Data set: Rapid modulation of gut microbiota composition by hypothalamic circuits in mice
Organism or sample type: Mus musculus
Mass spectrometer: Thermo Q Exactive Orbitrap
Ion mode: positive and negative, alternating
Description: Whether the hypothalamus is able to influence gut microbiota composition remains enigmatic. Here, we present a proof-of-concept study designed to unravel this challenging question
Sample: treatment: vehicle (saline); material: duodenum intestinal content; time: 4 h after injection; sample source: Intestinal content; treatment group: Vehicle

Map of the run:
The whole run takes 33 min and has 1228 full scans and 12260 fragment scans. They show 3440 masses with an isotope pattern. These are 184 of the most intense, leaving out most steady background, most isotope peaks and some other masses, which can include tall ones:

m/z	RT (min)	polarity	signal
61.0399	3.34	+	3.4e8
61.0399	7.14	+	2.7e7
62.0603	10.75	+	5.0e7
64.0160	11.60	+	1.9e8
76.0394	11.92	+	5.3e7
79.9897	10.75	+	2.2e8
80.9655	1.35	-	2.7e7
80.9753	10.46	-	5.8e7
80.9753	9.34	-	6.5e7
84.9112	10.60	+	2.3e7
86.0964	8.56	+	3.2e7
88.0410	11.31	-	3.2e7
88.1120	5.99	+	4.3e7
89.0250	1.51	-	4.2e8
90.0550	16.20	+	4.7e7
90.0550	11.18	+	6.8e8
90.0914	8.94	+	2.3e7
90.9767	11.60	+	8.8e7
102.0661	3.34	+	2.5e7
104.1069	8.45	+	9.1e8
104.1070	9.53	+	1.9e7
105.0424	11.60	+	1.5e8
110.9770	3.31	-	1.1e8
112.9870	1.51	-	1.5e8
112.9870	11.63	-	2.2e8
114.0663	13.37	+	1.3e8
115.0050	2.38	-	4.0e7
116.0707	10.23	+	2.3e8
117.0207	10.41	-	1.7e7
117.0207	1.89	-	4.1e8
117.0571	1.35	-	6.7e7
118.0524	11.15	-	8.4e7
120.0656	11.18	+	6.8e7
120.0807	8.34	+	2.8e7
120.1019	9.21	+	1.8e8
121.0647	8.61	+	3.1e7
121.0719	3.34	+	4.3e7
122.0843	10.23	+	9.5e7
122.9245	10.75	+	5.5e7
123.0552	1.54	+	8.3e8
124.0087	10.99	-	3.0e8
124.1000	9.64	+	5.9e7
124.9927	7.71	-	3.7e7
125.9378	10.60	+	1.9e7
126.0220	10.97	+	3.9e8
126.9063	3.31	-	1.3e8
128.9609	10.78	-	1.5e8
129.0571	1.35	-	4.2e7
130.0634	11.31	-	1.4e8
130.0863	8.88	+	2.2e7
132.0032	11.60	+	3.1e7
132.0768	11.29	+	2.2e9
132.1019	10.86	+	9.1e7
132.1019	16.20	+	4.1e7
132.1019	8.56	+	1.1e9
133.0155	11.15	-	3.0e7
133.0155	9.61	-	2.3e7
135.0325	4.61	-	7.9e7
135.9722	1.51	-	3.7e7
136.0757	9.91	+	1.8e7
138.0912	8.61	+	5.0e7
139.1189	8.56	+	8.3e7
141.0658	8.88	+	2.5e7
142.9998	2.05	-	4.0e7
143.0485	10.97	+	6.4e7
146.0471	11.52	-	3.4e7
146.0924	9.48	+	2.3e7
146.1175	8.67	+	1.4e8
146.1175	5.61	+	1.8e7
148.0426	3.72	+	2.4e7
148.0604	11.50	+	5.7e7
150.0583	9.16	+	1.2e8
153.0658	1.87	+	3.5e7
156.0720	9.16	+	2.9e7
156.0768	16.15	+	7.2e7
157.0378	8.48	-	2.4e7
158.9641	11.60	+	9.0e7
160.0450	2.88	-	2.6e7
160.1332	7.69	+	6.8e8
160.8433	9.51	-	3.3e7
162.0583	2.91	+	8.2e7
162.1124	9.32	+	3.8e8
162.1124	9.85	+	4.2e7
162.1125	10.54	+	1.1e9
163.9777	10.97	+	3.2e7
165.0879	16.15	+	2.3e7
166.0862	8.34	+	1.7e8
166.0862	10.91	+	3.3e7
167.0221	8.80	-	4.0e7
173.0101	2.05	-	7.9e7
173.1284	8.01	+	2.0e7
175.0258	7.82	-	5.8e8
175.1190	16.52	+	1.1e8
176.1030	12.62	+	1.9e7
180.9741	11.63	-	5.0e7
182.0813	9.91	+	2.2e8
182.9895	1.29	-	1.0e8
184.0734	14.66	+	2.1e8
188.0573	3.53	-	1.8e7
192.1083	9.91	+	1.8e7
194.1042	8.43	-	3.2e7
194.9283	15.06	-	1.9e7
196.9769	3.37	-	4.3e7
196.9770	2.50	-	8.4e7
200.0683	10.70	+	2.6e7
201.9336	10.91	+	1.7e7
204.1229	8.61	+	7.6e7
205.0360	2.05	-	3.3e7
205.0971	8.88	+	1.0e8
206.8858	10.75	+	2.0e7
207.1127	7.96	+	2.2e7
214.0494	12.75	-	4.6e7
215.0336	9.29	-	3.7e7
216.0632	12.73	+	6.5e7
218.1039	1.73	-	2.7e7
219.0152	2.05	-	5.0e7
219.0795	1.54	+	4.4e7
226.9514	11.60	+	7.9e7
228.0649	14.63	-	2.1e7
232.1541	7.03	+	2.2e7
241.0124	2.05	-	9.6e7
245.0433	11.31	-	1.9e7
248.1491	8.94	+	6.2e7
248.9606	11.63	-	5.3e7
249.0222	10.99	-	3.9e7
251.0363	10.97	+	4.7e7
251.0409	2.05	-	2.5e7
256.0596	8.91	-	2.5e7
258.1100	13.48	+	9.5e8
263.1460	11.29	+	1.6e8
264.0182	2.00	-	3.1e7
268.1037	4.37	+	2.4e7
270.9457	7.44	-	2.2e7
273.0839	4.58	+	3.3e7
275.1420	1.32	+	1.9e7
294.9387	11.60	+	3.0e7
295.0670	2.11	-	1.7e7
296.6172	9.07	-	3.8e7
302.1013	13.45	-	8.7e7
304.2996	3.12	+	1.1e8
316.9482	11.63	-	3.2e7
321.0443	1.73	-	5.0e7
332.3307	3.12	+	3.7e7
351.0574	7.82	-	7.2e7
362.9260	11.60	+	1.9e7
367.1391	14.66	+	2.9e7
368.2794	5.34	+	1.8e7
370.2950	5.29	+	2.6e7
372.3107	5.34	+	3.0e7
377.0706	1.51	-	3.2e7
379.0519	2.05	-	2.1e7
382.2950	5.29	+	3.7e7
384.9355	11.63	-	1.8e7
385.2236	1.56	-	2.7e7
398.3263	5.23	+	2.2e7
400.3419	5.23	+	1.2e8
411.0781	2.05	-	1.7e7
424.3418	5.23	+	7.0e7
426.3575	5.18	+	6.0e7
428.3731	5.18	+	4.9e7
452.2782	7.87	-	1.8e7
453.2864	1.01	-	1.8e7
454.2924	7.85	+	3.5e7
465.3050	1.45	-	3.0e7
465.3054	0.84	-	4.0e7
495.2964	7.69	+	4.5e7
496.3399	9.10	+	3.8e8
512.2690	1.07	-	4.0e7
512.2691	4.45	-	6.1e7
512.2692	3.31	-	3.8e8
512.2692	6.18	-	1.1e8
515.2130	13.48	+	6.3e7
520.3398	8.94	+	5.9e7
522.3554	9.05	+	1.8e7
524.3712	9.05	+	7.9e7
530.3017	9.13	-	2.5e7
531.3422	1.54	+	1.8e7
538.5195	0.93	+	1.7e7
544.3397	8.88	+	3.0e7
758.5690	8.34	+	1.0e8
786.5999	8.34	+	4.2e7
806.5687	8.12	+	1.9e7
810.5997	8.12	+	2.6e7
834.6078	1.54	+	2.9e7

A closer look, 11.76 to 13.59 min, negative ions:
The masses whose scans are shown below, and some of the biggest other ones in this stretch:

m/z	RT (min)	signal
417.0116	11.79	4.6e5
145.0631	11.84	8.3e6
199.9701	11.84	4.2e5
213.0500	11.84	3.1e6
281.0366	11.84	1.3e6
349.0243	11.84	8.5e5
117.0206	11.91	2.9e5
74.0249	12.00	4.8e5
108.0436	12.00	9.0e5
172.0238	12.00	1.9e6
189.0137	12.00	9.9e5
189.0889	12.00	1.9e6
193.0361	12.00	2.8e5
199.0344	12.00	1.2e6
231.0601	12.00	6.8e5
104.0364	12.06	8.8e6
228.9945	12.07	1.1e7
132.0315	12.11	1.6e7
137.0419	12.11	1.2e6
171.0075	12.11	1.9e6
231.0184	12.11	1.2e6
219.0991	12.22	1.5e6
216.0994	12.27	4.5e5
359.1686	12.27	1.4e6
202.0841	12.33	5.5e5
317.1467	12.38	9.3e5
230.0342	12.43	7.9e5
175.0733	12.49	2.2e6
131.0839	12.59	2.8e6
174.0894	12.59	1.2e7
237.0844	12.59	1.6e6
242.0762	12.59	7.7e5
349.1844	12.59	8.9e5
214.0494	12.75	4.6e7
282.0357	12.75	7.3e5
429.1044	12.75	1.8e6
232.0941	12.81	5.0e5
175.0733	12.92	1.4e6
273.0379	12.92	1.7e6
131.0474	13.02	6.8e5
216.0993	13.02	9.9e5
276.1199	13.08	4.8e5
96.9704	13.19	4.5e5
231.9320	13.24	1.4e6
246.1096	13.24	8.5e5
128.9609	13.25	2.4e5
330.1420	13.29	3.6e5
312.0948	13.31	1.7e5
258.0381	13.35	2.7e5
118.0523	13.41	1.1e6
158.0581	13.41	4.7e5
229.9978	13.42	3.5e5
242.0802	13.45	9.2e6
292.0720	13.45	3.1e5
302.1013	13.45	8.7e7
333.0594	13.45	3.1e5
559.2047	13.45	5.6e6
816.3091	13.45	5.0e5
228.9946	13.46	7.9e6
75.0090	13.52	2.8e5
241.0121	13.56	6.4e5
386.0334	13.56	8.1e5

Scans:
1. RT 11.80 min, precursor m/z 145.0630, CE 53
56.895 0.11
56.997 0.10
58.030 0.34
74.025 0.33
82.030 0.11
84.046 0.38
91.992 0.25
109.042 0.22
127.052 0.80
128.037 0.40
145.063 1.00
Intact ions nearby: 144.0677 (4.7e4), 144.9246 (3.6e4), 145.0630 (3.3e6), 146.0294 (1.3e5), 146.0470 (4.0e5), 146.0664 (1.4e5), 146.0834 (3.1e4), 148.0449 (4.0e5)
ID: Likely formula C5H10N2O3 ([M-H]-, ion C5H9N2O3-).

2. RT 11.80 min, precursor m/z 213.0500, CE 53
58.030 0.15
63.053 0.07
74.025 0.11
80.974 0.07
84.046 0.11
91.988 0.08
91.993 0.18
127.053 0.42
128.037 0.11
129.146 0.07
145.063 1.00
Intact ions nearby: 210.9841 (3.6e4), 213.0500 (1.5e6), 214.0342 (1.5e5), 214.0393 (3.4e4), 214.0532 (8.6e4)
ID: Comes out with scan 1, and together they fit one molecule, C5H10N2O3, as [M-H]- there and [M-H+HCOONa]- here. So this ion is probably C6H10N2NaO5-.

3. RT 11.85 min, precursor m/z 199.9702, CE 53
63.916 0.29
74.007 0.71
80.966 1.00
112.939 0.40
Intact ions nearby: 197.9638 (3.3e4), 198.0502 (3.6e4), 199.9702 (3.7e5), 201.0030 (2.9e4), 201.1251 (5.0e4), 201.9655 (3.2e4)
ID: Likely formula C3H7NO5S2 ([M-H]-, ion C3H6NO5S2-). (p = 0.83).
Peak formulas, by exact mass:
  m/z 80.966 HO3S-
  m/z 74.007 C2H4NS-
Structure candidates for C3H7NO5S2 [M-H]-, most likely first:
  Cysteine-S-sulfate, NC(CSS(=O)(=O)O)C(=O)O: 36%
  something else: 64%

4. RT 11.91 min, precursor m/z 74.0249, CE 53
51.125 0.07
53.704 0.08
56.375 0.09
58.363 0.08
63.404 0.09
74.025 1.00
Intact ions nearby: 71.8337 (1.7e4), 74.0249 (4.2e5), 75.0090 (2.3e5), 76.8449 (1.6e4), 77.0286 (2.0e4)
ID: Ion formula probably C2H4NO2-. Possibly formed in the source.

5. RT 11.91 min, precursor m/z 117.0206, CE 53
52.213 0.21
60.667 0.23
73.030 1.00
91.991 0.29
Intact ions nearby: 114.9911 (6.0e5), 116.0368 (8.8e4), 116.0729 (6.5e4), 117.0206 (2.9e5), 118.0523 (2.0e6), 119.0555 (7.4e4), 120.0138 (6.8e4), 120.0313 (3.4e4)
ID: Ion formula probably C5HN4-. This ion alone may not settle the call.

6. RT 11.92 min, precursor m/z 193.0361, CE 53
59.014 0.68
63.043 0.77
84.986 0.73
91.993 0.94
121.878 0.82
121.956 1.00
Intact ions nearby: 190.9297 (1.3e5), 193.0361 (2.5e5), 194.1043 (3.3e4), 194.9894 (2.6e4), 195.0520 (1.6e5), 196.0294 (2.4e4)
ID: Ion formula probably C6H9O7-. This scan alone may not settle the call. Much of the strong signal is not assigned to this ion.

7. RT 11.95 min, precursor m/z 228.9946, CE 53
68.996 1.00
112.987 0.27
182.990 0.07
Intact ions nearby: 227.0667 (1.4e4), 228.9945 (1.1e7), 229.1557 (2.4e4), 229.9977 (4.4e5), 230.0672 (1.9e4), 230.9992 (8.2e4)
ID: Ion formula probably C4H3F6O4-. (p = 0.84).
Peak formulas, by exact mass:
  m/z 182.990 C3HF6O2-
  m/z 68.996 CF3-

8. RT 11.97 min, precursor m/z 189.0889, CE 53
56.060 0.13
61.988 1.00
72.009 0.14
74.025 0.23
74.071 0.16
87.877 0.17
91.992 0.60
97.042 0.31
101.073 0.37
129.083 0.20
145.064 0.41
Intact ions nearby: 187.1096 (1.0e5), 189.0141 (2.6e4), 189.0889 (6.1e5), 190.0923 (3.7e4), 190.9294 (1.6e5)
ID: Small ions: 74.025 C2H4NO2-, 72.009 C2H2NO2-. Possible markers: 74.025 (glycinate). Formula: undetermined. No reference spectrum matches.

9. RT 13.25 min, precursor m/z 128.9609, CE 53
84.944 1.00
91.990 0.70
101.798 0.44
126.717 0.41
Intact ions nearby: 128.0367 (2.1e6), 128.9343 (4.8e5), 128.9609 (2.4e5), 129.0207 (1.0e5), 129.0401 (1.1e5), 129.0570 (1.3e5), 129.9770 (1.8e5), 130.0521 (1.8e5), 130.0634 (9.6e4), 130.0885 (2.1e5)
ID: Reads as inorganic or metal-containing ion. This scan alone may not settle the call. (p = 0.78) The spectrum may be mixed.

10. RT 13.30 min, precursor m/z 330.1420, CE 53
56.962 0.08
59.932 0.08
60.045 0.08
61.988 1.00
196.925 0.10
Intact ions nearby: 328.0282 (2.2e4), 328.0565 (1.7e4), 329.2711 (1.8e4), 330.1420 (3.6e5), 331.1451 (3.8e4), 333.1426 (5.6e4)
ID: Formula: undetermined. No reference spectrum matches.

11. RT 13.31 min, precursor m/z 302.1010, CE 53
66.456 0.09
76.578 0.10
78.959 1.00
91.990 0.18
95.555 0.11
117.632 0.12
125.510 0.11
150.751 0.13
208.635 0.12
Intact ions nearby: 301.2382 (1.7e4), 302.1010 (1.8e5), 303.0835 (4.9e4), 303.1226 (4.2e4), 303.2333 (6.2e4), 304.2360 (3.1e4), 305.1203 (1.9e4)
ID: Ion formula C9H21NO8P-; adduct and structure open. (p = 1.00).
Peak formulas, by exact mass:
  m/z 78.959 O3P-

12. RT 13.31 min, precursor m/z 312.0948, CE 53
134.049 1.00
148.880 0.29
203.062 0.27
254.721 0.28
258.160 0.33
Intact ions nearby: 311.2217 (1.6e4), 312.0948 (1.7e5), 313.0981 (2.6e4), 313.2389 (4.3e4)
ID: [M+HCOO]- of C10H13N5O4; a weak lead is Adenosine, Nc1ncnc2c1ncn2C1OC(CO)C(O)C1O or something close to it. Much of the strong signal is not assigned to this ion.

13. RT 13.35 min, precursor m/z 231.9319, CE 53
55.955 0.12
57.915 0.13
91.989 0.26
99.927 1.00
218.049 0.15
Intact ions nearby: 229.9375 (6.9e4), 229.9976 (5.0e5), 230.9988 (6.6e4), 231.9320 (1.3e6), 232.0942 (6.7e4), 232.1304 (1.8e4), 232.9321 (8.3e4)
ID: Reads as inorganic or metal-containing ion. (p = 0.65)

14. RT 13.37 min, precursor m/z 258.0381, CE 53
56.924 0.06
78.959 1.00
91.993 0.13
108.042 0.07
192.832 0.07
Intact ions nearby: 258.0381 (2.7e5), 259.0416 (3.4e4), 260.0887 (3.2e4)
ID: Likely formula C6H14NO8P ([M-H]-, ion C6H13NO8P-). (p = 0.77).
Peak formulas, by exact mass:
  m/z 78.959 O3P-
Structure candidates for C6H14NO8P [M-H]-, most likely first:
  Glucosamine-1P, NC1C(OP(=O)(O)O)OC(CO)C(O)C1O: 34%
  something else: 66%

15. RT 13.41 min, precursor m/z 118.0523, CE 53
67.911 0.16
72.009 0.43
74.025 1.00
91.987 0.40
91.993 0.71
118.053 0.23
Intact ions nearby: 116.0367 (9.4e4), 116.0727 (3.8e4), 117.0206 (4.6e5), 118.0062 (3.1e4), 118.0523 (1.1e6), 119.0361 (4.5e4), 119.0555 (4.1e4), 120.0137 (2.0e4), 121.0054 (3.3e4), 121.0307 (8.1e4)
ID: Precursor loses C2H6O to 72.009. Small ions: 74.025 C2H4NO2-, 72.009 C2H2NO2-. Possible markers: 74.025 (glycinate). Formula: undetermined. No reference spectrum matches.

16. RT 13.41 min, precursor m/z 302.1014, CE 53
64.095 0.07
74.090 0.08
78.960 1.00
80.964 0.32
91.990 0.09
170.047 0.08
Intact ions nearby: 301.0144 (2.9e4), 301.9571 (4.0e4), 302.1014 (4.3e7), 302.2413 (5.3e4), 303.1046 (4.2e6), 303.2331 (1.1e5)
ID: Likely formula C7H18NO6P ([M+CH3COO]-, ion C9H21NO8P-). This ion alone may not settle the call. (p = 0.75).
Peak formulas, by exact mass:
  m/z 78.960 O3P-

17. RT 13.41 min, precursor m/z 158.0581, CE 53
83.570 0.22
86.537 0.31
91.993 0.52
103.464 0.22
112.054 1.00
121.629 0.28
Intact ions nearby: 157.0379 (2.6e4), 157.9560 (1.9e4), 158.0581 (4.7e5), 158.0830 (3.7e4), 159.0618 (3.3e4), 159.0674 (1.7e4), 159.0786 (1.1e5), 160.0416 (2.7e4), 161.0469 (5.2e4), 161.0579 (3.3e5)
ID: Ion formula probably C3H13NO4P-. This scan alone may not settle the call. Much of the strong signal is not assigned to this ion.

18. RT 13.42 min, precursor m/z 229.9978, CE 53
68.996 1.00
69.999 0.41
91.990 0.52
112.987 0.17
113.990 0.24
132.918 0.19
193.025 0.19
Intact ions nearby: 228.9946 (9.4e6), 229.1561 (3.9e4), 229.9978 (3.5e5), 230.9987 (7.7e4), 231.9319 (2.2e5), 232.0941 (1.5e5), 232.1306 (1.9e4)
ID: Ion formula probably C4H3F6O4-. The selected precursor is its M+1 isotope peak.

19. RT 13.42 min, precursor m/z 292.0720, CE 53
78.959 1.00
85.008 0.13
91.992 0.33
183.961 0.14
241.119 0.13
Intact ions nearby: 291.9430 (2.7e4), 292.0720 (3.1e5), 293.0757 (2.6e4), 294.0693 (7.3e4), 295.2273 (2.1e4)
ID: Ion formula probably C8H20ClNO6P-. (p = 0.51).
Structure candidates for C8H20NO6P [M+Cl]-, most likely first:
  Glycero-3-phosphocholine, C[N+](C)(C)CCOP(=O)([O-])OCC(O)CO: 48%
  something else: 52%

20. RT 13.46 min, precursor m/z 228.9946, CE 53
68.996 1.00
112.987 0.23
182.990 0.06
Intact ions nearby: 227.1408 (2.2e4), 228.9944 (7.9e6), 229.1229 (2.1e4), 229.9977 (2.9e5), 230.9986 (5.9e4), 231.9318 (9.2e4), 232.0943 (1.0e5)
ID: Ion formula probably C4H3F6O4-. (p = 0.84).
Peak formulas, by exact mass:
  m/z 182.990 C3HF6O2-
  m/z 68.996 CF3-

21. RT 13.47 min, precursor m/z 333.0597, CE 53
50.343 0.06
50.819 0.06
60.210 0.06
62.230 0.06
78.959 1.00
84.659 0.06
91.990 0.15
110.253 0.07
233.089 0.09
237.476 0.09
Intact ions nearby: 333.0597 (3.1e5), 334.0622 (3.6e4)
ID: Likely formula C9H19O11P ([M-H]-, ion C9H18O11P-). This scan alone may not settle the call. (p = 0.75).
Peak formulas, by exact mass:
  m/z 78.959 O3P-
Structure candidates for C9H19O11P [M-H]-, most likely first:
  Glycerylphosphoinositol, O=P(O)(OCC(O)CO)OC1C(O)C(O)C(O)C(O)C1O: 28%
  O=P(O)(O)OCC(CO)OC1OC(CO)C(O)C(O)C1O: 6%
  O=P(O)(O)OCC1OC(C(O)C(O)CO)C(O)C(O)C1O: 3%
  something else: 63%

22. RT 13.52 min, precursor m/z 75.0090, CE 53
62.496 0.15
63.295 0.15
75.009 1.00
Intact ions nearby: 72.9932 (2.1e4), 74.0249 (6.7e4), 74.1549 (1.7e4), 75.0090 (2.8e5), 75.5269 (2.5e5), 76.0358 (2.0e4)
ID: Ion formula C2H3O3-; adduct and structure open. This scan alone may not settle the call.

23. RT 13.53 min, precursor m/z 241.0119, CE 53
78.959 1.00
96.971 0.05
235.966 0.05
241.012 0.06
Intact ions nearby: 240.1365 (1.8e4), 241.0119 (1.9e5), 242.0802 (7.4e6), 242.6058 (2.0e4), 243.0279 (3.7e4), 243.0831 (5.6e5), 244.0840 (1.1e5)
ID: Likely formula C6H11O8P ([M-H]-, ion C6H10O8P-). (p = 0.89).
Peak formulas, by exact mass:
  m/z 241.012 precursor
  m/z 78.959 O3P-
Structure candidates for C6H11O8P [M-H]-, most likely first:
  CC1OC(OP(=O)(O)O)C(O)C(=O)C1O: 35%
  O=C1CC(O)C(O)C(COP(=O)(O)O)O1: 9%
  [(2R)-2-formyloxy-3-phosphonooxypropyl] acetate, CC(=O)OCC(COP(=O)(O)O)OC=O: 4%
  something else: 52%

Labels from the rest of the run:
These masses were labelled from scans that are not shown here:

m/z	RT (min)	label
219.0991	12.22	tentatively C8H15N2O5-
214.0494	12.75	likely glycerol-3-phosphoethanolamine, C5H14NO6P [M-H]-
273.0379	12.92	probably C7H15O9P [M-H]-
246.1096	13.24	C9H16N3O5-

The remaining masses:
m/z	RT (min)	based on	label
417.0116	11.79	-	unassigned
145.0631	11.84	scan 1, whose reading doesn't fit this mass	unassigned
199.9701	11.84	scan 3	probably C3H7NO5S2 [M-H]-
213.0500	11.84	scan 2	tentatively C6H10N2NaO5- (the spectrum may be mixed)
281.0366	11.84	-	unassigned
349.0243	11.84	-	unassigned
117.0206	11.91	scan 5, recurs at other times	tentatively C5HN4- (perhaps background, or a peak's tail)
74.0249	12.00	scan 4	tentatively C2H4NO2-
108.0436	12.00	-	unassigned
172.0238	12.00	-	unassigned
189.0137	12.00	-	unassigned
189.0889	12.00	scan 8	unassigned
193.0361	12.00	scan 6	tentatively C6H9O7- (the spectrum may be mixed)
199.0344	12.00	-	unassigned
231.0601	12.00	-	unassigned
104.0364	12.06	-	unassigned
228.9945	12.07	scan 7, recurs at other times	tentatively C4H3F6O4- (perhaps background, or a peak's tail)
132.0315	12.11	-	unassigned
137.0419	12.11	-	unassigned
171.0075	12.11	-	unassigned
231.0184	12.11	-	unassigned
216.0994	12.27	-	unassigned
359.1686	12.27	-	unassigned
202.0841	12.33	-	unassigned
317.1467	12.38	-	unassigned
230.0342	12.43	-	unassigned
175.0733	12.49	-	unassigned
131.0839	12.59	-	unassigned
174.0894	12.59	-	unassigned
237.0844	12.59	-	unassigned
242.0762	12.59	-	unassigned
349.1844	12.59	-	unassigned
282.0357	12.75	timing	probably [M-H+HCOONa]- of the molecule that gives 214.0494 (likely glycerol-3-phosphoethanolamine)
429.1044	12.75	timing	probably [2M-H]- of the molecule that gives 214.0494 (likely glycerol-3-phosphoethanolamine)
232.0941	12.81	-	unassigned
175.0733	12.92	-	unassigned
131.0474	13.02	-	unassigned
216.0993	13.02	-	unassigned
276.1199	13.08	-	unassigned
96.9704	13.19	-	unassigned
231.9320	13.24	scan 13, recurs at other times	probably an inorganic or metal-containing ion (perhaps background, or a peak's tail)
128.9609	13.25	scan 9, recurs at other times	probably an inorganic or metal-containing ion (perhaps background, or a peak's tail)
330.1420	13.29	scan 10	unassigned
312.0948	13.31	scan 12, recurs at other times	tentatively Adenosine or an isomer, C10H13N5O4 [M+HCOO]- (the spectrum may be mixed) (perhaps background, or a peak's tail)
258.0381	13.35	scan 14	probably C6H14NO8P [M-H]-
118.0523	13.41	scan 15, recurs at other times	unassigned (perhaps background, or a peak's tail)
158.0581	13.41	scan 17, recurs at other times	tentatively C3H13NO4P- (the spectrum may be mixed) (perhaps background, or a peak's tail)
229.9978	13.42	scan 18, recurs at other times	perhaps an isotope peak of C4H3F6O4- (perhaps background, or a peak's tail)
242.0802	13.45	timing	probably [M-H]- of the molecule that gives 302.1013 (C7H18NO6P)
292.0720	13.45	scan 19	tentatively C8H20ClNO6P-
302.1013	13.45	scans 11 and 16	probably C7H18NO6P [M+CH3COO]-
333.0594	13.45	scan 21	probably C9H19O11P [M-H]-
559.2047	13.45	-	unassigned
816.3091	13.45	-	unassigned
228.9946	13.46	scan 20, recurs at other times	tentatively C4H3F6O4- (perhaps background, or a peak's tail)
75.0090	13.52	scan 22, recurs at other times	probably C2H3O3- (perhaps background, or a peak's tail)
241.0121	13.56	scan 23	probably C6H11O8P [M-H]-
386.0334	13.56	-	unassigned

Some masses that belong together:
- At 12.75 min, 3 masses probably come from one molecule, likely glycerol-3-phosphoethanolamine (C5H14NO6P): 214.0494 [M-H]-, 282.0357 [M-H+HCOONa]- and 429.1044 [2M-H]-.
- At 13.45 min, 2 masses probably come from one molecule, C7H18NO6P: 302.1013 [M+CH3COO]- and 242.0802 [M-H]-.